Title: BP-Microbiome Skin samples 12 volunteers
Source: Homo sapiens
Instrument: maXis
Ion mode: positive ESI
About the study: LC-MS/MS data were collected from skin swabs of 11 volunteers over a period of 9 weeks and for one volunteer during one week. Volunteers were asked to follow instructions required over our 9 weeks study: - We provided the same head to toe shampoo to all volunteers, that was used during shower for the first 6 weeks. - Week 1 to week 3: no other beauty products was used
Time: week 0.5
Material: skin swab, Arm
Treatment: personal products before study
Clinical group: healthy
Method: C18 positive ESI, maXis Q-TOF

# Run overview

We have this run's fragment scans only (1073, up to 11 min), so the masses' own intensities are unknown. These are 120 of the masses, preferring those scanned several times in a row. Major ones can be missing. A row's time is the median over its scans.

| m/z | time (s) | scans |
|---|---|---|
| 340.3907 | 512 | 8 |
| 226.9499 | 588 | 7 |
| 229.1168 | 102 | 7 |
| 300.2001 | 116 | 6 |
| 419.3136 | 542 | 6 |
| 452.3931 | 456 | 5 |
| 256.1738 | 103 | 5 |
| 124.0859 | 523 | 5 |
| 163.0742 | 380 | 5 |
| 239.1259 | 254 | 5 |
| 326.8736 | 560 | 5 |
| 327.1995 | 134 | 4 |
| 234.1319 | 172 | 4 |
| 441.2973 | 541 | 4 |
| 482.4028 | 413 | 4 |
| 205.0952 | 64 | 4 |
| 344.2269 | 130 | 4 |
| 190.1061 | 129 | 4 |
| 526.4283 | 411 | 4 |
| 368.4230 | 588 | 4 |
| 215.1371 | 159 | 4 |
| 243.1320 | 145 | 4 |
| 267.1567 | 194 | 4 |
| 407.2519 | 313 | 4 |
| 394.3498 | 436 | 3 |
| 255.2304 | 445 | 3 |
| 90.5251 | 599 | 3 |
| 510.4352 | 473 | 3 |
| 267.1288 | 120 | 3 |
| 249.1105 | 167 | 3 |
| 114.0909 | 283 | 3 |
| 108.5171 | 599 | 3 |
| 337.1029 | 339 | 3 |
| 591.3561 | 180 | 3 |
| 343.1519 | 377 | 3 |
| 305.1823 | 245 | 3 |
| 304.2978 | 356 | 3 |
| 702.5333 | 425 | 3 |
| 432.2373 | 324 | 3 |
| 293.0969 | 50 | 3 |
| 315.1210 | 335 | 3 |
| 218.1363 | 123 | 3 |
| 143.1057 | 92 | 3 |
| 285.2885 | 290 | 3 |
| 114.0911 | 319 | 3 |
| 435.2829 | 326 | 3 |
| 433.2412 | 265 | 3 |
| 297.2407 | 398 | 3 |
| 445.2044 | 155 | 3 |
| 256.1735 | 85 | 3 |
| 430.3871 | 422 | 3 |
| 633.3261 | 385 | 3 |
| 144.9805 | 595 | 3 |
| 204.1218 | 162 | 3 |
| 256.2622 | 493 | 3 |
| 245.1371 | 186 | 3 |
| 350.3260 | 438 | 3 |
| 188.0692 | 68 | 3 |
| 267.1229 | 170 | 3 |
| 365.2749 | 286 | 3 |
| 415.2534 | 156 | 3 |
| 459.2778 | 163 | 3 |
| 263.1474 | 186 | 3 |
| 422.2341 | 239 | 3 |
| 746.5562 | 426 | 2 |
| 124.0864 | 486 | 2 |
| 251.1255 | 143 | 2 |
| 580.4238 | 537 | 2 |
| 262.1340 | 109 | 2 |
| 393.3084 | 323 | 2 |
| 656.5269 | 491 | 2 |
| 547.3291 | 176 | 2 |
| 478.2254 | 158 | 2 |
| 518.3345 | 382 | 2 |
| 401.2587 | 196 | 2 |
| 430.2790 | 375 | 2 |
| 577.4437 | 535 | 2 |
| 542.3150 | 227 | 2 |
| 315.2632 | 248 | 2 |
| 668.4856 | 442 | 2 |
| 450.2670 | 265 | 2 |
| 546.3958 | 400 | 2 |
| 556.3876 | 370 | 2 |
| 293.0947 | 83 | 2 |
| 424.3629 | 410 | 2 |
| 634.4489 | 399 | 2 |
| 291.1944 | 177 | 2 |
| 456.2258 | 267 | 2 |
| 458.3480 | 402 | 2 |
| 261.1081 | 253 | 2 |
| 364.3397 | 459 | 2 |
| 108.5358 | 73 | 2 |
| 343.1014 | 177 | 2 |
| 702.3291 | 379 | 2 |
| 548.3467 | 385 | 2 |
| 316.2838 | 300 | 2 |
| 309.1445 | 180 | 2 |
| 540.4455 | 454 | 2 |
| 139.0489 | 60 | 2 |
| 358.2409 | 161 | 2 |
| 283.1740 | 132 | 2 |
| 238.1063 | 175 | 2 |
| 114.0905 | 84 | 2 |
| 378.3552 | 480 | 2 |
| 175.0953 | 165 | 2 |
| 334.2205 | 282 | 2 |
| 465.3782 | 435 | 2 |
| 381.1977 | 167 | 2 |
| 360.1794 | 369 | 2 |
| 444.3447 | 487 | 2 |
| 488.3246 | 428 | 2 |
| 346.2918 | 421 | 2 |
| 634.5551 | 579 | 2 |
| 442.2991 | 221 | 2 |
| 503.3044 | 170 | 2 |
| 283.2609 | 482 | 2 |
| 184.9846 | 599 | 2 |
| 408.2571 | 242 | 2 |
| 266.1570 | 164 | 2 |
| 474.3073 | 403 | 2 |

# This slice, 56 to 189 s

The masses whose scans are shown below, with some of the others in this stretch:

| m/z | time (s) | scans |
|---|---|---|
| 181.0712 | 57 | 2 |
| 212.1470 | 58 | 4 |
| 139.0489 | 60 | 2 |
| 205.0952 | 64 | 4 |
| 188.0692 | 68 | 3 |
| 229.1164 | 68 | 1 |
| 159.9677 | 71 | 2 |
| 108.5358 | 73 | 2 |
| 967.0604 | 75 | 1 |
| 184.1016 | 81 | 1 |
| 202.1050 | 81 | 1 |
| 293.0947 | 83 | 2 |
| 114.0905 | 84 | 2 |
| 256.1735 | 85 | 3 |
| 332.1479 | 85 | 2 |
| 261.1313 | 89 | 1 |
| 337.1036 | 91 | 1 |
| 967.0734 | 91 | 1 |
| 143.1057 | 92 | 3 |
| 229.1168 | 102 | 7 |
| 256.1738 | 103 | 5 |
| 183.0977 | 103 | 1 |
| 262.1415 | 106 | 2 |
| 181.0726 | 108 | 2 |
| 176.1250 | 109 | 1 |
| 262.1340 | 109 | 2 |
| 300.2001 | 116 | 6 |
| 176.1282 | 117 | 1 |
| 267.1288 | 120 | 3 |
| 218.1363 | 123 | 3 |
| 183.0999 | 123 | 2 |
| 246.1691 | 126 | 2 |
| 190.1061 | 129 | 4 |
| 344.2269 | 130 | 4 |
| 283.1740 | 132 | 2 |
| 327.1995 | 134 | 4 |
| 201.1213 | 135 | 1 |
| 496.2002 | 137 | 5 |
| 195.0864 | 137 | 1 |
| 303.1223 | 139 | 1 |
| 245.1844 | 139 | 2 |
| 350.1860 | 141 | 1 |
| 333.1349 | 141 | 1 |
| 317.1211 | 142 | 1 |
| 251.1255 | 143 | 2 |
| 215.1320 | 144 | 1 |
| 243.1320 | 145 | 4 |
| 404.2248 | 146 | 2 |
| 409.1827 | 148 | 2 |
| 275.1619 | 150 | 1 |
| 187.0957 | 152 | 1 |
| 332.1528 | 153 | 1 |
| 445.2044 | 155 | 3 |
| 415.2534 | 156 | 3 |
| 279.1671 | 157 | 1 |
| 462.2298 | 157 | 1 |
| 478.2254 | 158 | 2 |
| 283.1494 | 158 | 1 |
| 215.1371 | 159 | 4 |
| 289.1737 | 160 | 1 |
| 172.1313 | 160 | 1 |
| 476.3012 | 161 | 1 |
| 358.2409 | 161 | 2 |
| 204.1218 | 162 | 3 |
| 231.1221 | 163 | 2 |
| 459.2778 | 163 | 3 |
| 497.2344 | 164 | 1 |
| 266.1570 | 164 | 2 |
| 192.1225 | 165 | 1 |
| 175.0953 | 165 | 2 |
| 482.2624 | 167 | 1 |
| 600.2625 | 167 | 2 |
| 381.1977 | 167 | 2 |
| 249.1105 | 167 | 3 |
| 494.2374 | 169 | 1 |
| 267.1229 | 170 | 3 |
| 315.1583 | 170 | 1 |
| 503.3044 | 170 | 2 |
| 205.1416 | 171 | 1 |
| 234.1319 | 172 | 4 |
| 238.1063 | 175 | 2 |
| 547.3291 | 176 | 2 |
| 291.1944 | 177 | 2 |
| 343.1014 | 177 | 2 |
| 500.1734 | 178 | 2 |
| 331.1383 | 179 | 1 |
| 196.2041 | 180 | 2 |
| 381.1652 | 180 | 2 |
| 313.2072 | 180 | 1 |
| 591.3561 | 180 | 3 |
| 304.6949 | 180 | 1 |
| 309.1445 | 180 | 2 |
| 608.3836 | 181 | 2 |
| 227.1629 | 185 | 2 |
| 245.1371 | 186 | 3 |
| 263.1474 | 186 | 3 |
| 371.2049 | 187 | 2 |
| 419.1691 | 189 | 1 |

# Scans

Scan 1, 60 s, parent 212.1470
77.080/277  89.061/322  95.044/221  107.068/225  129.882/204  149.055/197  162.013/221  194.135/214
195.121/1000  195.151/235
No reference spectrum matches. Formula: undetermined. Precursor loses NH3 to 195.121, H2O to 194.135.

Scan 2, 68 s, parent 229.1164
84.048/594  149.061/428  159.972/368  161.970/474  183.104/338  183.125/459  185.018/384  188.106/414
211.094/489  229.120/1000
The ion is C10H17N2O4+. This scan alone may not settle the call. Much of the strong signal is not assigned to this ion.

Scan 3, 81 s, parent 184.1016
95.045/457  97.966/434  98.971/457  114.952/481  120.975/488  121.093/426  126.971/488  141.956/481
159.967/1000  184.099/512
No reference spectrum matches. Formula: undetermined.

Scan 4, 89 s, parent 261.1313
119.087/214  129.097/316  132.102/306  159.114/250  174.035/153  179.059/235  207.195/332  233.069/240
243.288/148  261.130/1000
The ion is C10H22NaO6+. Another ion of the same compound would help confirm this. Much of the strong signal is not assigned to this ion.

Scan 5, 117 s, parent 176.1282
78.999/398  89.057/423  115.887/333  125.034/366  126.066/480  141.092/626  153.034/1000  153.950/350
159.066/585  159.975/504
Tentative composition C8H18NO3+. Much of the strong signal is not assigned to this ion.

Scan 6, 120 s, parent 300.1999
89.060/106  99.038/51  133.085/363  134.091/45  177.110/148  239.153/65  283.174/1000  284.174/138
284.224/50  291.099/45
[M+NH4]+ of C12H26O7, probably Hexaethylene glycol, OCCOCCOCCOCCOCCOCCO. This scan alone may not settle the call. Estimated probability 0.88.
Assigned peaks:
  283.174 C12H27O7+ (loss of NH3)
  133.085 C6H13O3+ (*CCOCCOCCO)
  89.060 C4H9O2+ (*CCOCCO)
Structure candidates for C12H26O7 [M+NH4]+, most likely first:
  0.88 Hexaethylene glycol, OCCOCCOCCOCCOCCOCCO
  0.12 other

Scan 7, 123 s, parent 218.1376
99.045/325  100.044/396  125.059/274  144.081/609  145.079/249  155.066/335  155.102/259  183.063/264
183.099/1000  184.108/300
The ion is C10H20NO4+. This scan alone may not settle the call.

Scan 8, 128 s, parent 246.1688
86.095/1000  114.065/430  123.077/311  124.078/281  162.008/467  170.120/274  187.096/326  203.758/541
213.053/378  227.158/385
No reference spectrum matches. Formula: undetermined. Precursor loses C3H9N to 187.096. Fragments with one fitting formula: 86.095 C5H12N+.

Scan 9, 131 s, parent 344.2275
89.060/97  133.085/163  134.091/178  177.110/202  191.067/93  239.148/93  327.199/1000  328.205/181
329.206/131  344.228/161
[M+NH4]+ of C14H30O8: heptaethylene glycol, OCCOCCOCCOCCOCCOCCOCCO. This scan alone may not settle the call. Estimated probability 0.91.
Assigned peaks:
  344.228 C14H34NO8+ precursor
  327.199 C14H31O8+ (loss of NH3)
  239.148 C10H23O6+ (*OCCOCCOCCOCCOCCO)
  133.085 C6H13O3+ (*CCOCCOCCO)
  89.060 C4H9O2+ (*CCOCCO)
Structure candidates for C14H30O8 [M+NH4]+, most likely first:
  0.91 heptaethylene glycol, OCCOCCOCCOCCOCCOCCOCCO
  0.09 other

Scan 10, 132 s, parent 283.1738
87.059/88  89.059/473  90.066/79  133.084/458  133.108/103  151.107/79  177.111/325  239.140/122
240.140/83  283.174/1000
[M+H]+ of C12H26O7; best candidate, uncertain: Hexaethylene glycol, OCCOCCOCCOCCOCCOCCO.

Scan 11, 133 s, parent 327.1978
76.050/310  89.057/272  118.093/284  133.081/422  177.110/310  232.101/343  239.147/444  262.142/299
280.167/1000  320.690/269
Appears at about the same time as scan 9, and the two masses fit one molecule, C14H30O8, as [M+NH4]+ there and [M+H]+ here. Without that clue: Tentative composition C21H27O3+. This spectrum alone may not be enough to confirm it. Much of the strong signal is not assigned to this ion.

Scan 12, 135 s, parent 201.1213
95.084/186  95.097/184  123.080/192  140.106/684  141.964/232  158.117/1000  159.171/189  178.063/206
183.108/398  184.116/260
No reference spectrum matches. Formula: undetermined.

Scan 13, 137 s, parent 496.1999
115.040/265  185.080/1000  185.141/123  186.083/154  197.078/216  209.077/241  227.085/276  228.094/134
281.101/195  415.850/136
C20H34NO13+; most likely C20H30O13 as [M+NH4]+. No structure assigned. Estimated probability 0.84.
Assigned peaks:
  227.085 C18H11+
  185.080 C9H13O4+
  115.040 C5H7O3+
Structure candidates for C20H30O13 [M+NH4]+, most likely first:
  0.05 COc1cc(OC2OC(COC3OCC(O)C(O)C3O)C(O)C(O)C2O)cc(OC)c1OC
  0.04 Kelampayoside A, COc1cc(OC2OC(COC3OCC(O)(CO)C3O)C(O)C(O)C2O)cc(OC)c1OC
  0.03 COc1cc(OC2OC(COC3OC(CO)C(O)C3O)C(O)C(O)C2O)cc(OC)c1OC
  0.88 other

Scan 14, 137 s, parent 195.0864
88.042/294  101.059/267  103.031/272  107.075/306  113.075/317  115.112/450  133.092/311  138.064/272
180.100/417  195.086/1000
Tentative composition C7H15O6+. This scan alone may not settle the call. Much of the strong signal is not assigned to this ion.

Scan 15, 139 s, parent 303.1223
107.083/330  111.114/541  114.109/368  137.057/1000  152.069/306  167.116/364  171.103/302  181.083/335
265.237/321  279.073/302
Tentative composition C17H19O5+. This scan alone may not settle the call. Much of the strong signal is not assigned to this ion.

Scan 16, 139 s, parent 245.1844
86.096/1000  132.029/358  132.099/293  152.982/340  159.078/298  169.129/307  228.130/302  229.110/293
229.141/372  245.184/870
The ion is C12H25N2O3+. This scan alone may not settle the call. Much of the strong signal is not assigned to this ion.

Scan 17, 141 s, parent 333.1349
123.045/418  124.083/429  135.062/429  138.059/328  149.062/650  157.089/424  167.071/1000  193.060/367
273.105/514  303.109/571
Tentative composition C18H21O6+. This scan alone may not settle the call. Much of the strong signal is not assigned to this ion.

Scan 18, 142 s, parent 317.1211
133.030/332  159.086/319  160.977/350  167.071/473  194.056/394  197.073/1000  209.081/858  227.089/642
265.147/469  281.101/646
Tentative composition C14H21O8+. This scan alone may not settle the call. Much of the strong signal is not assigned to this ion.

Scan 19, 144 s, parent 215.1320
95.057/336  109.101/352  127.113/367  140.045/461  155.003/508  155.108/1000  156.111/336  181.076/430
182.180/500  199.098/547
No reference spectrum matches. Formula: undetermined. Fragments with one fitting formula: 109.101 C8H13+.

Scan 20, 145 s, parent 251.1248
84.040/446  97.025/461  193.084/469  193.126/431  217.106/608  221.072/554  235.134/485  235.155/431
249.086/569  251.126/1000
Tentative composition C12H20NaO4+. This scan alone may not settle the call. Much of the strong signal is not assigned to this ion.

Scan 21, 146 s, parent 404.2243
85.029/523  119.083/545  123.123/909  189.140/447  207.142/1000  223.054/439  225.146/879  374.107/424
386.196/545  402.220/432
Tentative composition C19H34NO8+. This scan alone may not settle the call. Much of the strong signal is not assigned to this ion.

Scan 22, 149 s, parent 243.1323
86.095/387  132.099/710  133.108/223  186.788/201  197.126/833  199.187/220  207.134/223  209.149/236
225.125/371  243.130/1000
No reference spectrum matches. Formula: undetermined. Precursor loses CH2O2 to 197.126.

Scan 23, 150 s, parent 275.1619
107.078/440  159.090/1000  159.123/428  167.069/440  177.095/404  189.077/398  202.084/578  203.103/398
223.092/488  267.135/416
Tentative composition C12H23N2O5+. This spectrum alone may not be enough to confirm it.

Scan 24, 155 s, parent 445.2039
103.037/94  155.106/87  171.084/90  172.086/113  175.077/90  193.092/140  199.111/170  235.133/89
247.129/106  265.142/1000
C21H33O10+; most likely C21H32O10 as [M+H]+. No structure assigned. This scan alone may not settle the call. Estimated probability 0.77.
Assigned peaks:
  265.142 C15H21O4+ (loss of C6H12O6)
  235.133 C14H19O3+
  199.111 C14H15O+
  155.106 C9H15O2+
Structure candidates for C21H32O10 [M+H]+, most likely first:
  0.47 dihydrophaseic acid 4-O-glucoside, CC(C=CC1(O)C2(C)COC1(C)CC(OC1OC(CO)C(O)C(O)C1O)C2)=CC(=O)O
  0.53 other

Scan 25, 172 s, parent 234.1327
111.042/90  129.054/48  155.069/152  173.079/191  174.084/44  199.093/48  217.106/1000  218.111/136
[M+NH4]+ of C10H16O5; best candidate, uncertain: Lactone G (AA-DEG), O=C1CCCCC(=O)OCCOCCO1. This scan alone may not settle the call. Estimated probability 0.60.
Assigned peaks:
  217.106 C10H17O5+ (loss of NH3)
  155.069 C8H11O3+
  129.054 C6H9O3+ (loss of C4H11NO2)
Structure candidates for C10H16O5 [M+NH4]+, most likely first:
  0.60 Lactone G (AA-DEG), O=C1CCCCC(=O)OCCOCCO1
  0.03 6-(2-ethenoxyethoxy)-6-oxohexanoic acid, C=COCCOC(=O)CCCCC(=O)O
  0.37 other

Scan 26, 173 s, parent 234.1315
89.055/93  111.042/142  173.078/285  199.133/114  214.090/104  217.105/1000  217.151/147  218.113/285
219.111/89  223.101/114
The ion is C10H20NO5+. This scan alone may not settle the call. Estimated probability 0.92.
Assigned peaks:
  217.105 C10H17O5+ (loss of NH3)

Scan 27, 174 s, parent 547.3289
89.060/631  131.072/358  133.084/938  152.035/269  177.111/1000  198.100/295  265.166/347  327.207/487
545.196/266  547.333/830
Tentative composition C24H51O13+. This scan alone may not settle the call. Much of the strong signal is not assigned to this ion.

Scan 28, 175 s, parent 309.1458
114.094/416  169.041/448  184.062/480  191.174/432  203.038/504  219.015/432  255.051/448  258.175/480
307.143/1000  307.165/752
Tentative composition C15H21N2O5+. This scan alone may not settle the call. Much of the strong signal is not assigned to this ion.

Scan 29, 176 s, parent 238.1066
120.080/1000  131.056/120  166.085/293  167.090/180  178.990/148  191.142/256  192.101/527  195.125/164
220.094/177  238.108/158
[M+H]+ of C12H15NO4; best candidate, uncertain: N-lactoyl-phenylalanine, CC(O)C(=O)NC(Cc1ccccc1)C(=O)O. This scan alone may not settle the call. Estimated probability 0.57.
Assigned peaks:
  238.108 C12H16NO4+ precursor
  192.101 C11H14NO2+ (loss of CH2O2)
  166.085 C9H12NO2+ (loss of C3H4O2)
  120.080 C8H10N+ (loss of C4H6O4)
Structure candidates for C12H15NO4 [M+H]+, most likely first:
  0.57 N-lactoyl-phenylalanine, CC(O)C(=O)NC(Cc1ccccc1)C(=O)O
  0.06 3-hydroxypropionyl phenylalanine, O=C(CCO)NC(Cc1ccccc1)C(=O)O
  0.37 other

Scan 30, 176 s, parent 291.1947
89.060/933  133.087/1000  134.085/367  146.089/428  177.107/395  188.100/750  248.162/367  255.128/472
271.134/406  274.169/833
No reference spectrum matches. Formula: undetermined. Precursor loses NH3 to 274.169. Fragments with one fitting formula: 89.060 C4H9O2+.

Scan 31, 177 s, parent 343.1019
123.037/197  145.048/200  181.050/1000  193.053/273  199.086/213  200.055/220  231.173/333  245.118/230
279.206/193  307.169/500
Tentative composition C15H19O9+. This scan alone may not settle the call. Much of the strong signal is not assigned to this ion.

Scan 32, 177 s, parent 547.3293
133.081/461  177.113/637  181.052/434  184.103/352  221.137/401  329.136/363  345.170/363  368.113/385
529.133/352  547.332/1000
The ion is C24H51O13+. This scan alone may not settle the call. Much of the strong signal is not assigned to this ion.

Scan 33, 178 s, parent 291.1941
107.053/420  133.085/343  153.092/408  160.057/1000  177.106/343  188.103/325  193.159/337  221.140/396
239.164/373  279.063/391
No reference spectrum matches. Formula: undetermined.

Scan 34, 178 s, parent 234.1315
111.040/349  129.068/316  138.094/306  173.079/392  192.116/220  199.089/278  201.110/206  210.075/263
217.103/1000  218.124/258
The ion is C10H20NO5+. This scan alone may not settle the call. Much of the strong signal is not assigned to this ion.

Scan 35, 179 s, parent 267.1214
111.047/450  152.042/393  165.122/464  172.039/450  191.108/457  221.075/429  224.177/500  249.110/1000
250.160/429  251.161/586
Tentative composition C14H19O5+. This scan alone may not settle the call. Much of the strong signal is not assigned to this ion.

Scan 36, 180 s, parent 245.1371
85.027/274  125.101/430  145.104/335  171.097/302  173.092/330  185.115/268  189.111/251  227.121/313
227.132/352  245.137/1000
Tentative composition C12H21O5+. This scan alone may not settle the call. Much of the strong signal is not assigned to this ion.

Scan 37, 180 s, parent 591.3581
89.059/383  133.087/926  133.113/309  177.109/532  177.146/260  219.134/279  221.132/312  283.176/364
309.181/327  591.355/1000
The ion is C26H55O14+. This scan alone may not settle the call. Much of the strong signal is not assigned to this ion.

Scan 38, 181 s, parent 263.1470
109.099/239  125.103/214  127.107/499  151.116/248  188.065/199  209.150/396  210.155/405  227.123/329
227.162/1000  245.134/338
The ion is C12H23O6+. This scan alone may not settle the call. Much of the strong signal is not assigned to this ion.

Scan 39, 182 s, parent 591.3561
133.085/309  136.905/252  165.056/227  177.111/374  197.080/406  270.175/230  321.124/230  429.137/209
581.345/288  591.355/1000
Tentative composition C26H55O14+. This scan alone may not settle the call. Much of the strong signal is not assigned to this ion.

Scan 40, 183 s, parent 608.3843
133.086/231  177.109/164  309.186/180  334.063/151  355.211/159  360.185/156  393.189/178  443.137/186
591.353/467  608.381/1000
The ion is C26H58NO14+. This scan alone may not settle the call.

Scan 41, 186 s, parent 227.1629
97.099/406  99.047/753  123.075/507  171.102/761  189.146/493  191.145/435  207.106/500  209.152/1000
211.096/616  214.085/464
The ion is C13H23O3+. This scan alone may not settle the call.

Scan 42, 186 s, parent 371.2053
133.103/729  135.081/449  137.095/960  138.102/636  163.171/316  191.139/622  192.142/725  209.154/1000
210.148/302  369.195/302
Tentative composition C19H31O7+. Much of the strong signal is not assigned to this ion.

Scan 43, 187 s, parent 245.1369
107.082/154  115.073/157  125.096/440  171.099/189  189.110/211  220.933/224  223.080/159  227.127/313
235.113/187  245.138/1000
The ion is C12H21O5+. This scan alone may not settle the call.

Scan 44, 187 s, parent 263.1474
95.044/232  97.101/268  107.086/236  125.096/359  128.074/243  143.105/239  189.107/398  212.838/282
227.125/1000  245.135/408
The ion is C12H23O6+. This scan alone may not settle the call.

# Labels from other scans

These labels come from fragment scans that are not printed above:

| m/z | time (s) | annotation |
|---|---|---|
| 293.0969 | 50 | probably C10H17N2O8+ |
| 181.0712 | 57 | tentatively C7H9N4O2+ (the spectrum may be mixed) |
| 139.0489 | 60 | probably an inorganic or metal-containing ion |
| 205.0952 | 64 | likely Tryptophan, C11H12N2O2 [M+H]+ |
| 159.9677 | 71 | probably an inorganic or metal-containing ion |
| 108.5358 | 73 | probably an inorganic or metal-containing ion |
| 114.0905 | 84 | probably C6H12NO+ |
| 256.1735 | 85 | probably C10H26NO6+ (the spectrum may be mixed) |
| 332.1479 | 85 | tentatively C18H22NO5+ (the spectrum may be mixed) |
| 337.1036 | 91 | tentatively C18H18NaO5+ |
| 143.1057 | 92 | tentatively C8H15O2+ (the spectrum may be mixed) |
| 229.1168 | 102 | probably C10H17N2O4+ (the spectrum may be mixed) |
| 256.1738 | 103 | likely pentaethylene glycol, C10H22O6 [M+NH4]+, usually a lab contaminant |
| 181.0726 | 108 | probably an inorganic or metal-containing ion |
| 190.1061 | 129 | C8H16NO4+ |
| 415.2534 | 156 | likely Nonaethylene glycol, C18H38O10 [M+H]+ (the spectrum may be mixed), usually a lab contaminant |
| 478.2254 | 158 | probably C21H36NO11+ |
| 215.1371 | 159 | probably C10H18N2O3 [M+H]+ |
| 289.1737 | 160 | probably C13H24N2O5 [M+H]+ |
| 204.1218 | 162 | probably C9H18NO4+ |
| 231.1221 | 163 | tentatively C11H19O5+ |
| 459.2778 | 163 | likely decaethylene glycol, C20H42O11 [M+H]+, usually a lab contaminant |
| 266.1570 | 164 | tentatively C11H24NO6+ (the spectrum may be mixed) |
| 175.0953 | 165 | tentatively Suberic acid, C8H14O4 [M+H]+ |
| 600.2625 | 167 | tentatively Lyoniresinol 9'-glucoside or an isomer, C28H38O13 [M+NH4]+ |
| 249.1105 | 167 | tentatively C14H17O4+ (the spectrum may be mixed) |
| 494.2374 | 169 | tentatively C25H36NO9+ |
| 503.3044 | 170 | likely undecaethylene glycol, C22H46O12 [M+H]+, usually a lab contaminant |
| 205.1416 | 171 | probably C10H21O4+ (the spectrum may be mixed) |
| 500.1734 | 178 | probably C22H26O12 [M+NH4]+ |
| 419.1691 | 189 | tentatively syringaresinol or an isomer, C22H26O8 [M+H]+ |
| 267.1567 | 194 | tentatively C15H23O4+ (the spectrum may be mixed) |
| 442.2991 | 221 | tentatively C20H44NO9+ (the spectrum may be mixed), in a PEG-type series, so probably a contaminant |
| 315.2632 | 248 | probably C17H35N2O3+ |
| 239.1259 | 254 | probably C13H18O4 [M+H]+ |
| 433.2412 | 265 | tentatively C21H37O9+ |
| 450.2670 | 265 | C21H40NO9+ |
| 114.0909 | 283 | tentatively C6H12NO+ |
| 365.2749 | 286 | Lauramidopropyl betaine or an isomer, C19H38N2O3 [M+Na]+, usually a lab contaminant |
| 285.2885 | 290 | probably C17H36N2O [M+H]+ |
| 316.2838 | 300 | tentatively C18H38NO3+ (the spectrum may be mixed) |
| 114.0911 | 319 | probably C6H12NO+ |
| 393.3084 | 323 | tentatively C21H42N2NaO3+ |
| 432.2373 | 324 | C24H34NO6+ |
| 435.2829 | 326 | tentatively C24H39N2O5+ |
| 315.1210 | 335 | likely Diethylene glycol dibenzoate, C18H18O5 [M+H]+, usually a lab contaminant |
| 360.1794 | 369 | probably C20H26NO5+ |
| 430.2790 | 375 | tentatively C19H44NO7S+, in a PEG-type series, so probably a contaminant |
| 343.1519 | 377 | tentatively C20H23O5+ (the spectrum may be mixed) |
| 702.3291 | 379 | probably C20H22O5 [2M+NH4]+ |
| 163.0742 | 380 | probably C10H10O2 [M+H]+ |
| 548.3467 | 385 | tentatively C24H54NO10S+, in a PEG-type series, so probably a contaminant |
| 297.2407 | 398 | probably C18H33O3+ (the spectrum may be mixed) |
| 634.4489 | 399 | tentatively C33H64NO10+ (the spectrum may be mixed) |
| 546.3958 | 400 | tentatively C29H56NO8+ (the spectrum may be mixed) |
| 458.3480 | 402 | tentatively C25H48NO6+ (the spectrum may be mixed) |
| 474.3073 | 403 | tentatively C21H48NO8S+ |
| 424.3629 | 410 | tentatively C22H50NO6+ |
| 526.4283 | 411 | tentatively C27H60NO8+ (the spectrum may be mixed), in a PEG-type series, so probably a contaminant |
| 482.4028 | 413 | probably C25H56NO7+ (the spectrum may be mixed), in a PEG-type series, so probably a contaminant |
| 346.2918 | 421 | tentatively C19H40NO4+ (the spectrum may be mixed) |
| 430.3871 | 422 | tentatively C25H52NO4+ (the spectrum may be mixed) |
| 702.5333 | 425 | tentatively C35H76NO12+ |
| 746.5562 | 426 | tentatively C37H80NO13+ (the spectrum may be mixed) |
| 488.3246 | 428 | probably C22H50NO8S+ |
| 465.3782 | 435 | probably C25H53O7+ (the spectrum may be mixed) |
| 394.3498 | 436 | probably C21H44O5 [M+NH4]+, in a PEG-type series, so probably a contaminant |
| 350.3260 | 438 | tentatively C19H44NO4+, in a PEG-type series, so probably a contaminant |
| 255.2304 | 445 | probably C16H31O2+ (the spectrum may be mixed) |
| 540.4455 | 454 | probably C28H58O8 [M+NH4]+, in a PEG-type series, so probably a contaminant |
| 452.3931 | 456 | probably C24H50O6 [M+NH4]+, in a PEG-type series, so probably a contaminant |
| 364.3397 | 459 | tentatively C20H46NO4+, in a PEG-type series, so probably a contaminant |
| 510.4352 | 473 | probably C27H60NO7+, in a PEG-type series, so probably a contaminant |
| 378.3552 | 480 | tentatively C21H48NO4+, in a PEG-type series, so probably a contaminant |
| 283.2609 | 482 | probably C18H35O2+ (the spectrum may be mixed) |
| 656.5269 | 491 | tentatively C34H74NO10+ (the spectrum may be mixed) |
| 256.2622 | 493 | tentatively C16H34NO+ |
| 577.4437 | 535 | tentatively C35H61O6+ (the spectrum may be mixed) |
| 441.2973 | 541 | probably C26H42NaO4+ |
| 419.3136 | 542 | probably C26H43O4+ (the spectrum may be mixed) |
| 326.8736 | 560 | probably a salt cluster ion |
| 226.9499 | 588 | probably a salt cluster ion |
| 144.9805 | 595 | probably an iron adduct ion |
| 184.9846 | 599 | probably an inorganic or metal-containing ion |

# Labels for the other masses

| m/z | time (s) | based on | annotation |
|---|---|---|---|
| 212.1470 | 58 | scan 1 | no label |
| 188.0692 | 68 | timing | probably [M+H-NH3]+ of the molecule that gives 205.0952 (likely Tryptophan) |
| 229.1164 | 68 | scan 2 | probably C10H17N2O4+ (the spectrum may be mixed) |
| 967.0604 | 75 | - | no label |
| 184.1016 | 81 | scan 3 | no label |
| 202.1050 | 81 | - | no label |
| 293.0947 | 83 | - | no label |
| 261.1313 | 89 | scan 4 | probably C10H22NaO6+ (the spectrum may be mixed) |
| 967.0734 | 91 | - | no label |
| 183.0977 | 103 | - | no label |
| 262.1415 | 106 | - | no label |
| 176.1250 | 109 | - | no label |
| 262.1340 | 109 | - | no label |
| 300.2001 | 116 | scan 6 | likely Hexaethylene glycol, C12H26O7 [M+NH4]+, usually a lab contaminant |
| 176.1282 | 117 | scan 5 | tentatively C8H18NO3+ (the spectrum may be mixed) |
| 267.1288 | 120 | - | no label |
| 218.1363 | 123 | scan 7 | probably C10H20NO4+ |
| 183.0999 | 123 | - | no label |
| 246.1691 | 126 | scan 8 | no label |
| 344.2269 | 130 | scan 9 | likely heptaethylene glycol, C14H30O8 [M+NH4]+, usually a lab contaminant |
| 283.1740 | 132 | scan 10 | tentatively Hexaethylene glycol, C12H26O7 [M+H]+, usually a lab contaminant |
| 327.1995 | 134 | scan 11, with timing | tentatively C21H27O3+ (the spectrum may be mixed), though it may just be [M+H]+ of the molecule that gives 344.2269 (likely heptaethylene glycol), usually a lab contaminant |
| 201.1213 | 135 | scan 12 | no label |
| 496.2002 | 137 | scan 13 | probably C20H30O13 [M+NH4]+ |
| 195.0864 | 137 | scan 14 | tentatively C7H15O6+ (the spectrum may be mixed) |
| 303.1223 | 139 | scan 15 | tentatively C17H19O5+ (the spectrum may be mixed) |
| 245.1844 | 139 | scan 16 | probably C12H25N2O3+ (the spectrum may be mixed) |
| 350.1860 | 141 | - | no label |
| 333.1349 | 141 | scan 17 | tentatively C18H21O6+ (the spectrum may be mixed) |
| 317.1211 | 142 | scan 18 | tentatively C14H21O8+ (the spectrum may be mixed) |
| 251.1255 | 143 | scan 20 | tentatively C12H20NaO4+ (the spectrum may be mixed) |
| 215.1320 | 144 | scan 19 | no label |
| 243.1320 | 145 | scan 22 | no label |
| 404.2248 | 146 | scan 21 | tentatively C19H34NO8+ (the spectrum may be mixed) |
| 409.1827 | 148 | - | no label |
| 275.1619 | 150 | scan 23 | tentatively C12H23N2O5+ |
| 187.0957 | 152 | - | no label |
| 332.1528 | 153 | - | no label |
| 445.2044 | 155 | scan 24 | probably C21H32O10 [M+H]+ |
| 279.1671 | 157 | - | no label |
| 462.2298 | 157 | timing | probably [M+NH4]+ of the molecule that gives 445.2044 (C21H32O10) |
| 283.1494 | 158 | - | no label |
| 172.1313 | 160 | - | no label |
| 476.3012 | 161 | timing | probably [M+NH4]+ of the molecule that gives 459.2778 (likely decaethylene glycol), usually a lab contaminant |
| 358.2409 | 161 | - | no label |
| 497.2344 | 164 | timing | probably [M+K]+ of the molecule that gives 459.2778 (likely decaethylene glycol), usually a lab contaminant |
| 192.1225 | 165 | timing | probably [M+NH4]+ of the molecule that gives 175.0953 (tentatively Suberic acid) |
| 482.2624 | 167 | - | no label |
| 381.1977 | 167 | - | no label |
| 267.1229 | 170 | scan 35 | tentatively C14H19O5+ (the spectrum may be mixed) |
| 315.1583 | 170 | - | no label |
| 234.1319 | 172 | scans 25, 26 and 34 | tentatively Lactone G (AA-DEG), C10H16O5 [M+NH4]+, usually a lab contaminant |
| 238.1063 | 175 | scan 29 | tentatively N-lactoyl-phenylalanine, C12H15NO4 [M+H]+ |
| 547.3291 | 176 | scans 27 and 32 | tentatively C24H51O13+ (the spectrum may be mixed), in a PEG-type series, so probably a contaminant |
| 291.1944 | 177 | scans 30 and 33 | no label |
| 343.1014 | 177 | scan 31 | tentatively C15H19O9+ (the spectrum may be mixed) |
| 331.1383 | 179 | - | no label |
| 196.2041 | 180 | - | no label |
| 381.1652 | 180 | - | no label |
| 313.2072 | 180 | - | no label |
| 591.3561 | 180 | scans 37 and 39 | probably C26H55O14+ (the spectrum may be mixed), in a PEG-type series, so probably a contaminant |
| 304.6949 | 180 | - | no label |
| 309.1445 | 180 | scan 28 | tentatively C15H21N2O5+ (the spectrum may be mixed) |
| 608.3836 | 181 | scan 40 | probably C26H58NO14+ |
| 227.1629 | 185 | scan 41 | probably C13H23O3+ |
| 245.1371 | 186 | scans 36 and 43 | tentatively C12H21O5+ (the spectrum may be mixed) |
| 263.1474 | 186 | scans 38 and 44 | probably C12H23O6+ (the spectrum may be mixed) |
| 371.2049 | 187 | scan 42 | tentatively C19H31O7+ (the spectrum may be mixed) |
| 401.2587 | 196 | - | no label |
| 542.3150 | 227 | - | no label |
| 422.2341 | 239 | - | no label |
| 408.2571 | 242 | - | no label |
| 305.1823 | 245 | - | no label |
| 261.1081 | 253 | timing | probably [M+Na]+ of the molecule that gives 239.1259 (C13H18O4) |
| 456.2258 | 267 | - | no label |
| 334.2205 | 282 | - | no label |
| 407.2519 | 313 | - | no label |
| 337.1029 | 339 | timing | probably [M+Na]+ of the molecule that gives 315.1210 (likely Diethylene glycol dibenzoate), usually a lab contaminant |
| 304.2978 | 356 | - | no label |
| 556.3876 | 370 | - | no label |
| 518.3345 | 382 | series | likely a PEG-type polymer or detergent, one of a series 44.026 Da apart in neutral mass |
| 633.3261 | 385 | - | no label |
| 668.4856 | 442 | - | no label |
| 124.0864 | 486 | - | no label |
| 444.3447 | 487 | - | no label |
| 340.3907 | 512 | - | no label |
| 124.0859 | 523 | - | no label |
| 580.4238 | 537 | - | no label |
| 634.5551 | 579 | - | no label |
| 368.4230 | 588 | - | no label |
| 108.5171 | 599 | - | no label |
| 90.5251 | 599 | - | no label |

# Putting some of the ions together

- At 64 s, 2 masses probably come from one molecule, likely Tryptophan (C11H12N2O2): 205.0952 [M+H]+ and 188.0692 [M+H-NH3]+.
- At 155 s, 2 masses probably come from one molecule, C21H32O10: 445.2044 [M+H]+ and 462.2298 [M+NH4]+.
- At 163 s, 3 masses probably come from one molecule, likely decaethylene glycol (C20H42O11), usually a lab contaminant: 459.2778 [M+H]+, 476.3012 [M+NH4]+ and 497.2344 [M+K]+.
- At 165 s, 2 masses probably come from one molecule, tentatively Suberic acid (C8H14O4): 175.0953 [M+H]+ and 192.1225 [M+NH4]+.
- At 254 s, 2 masses probably come from one molecule, C13H18O4: 239.1259 [M+H]+ and 261.1081 [M+Na]+.
- At 335 s, 2 masses probably come from one molecule, likely Diethylene glycol dibenzoate (C18H18O5), usually a lab contaminant: 315.1210 [M+H]+ and 337.1029 [M+Na]+.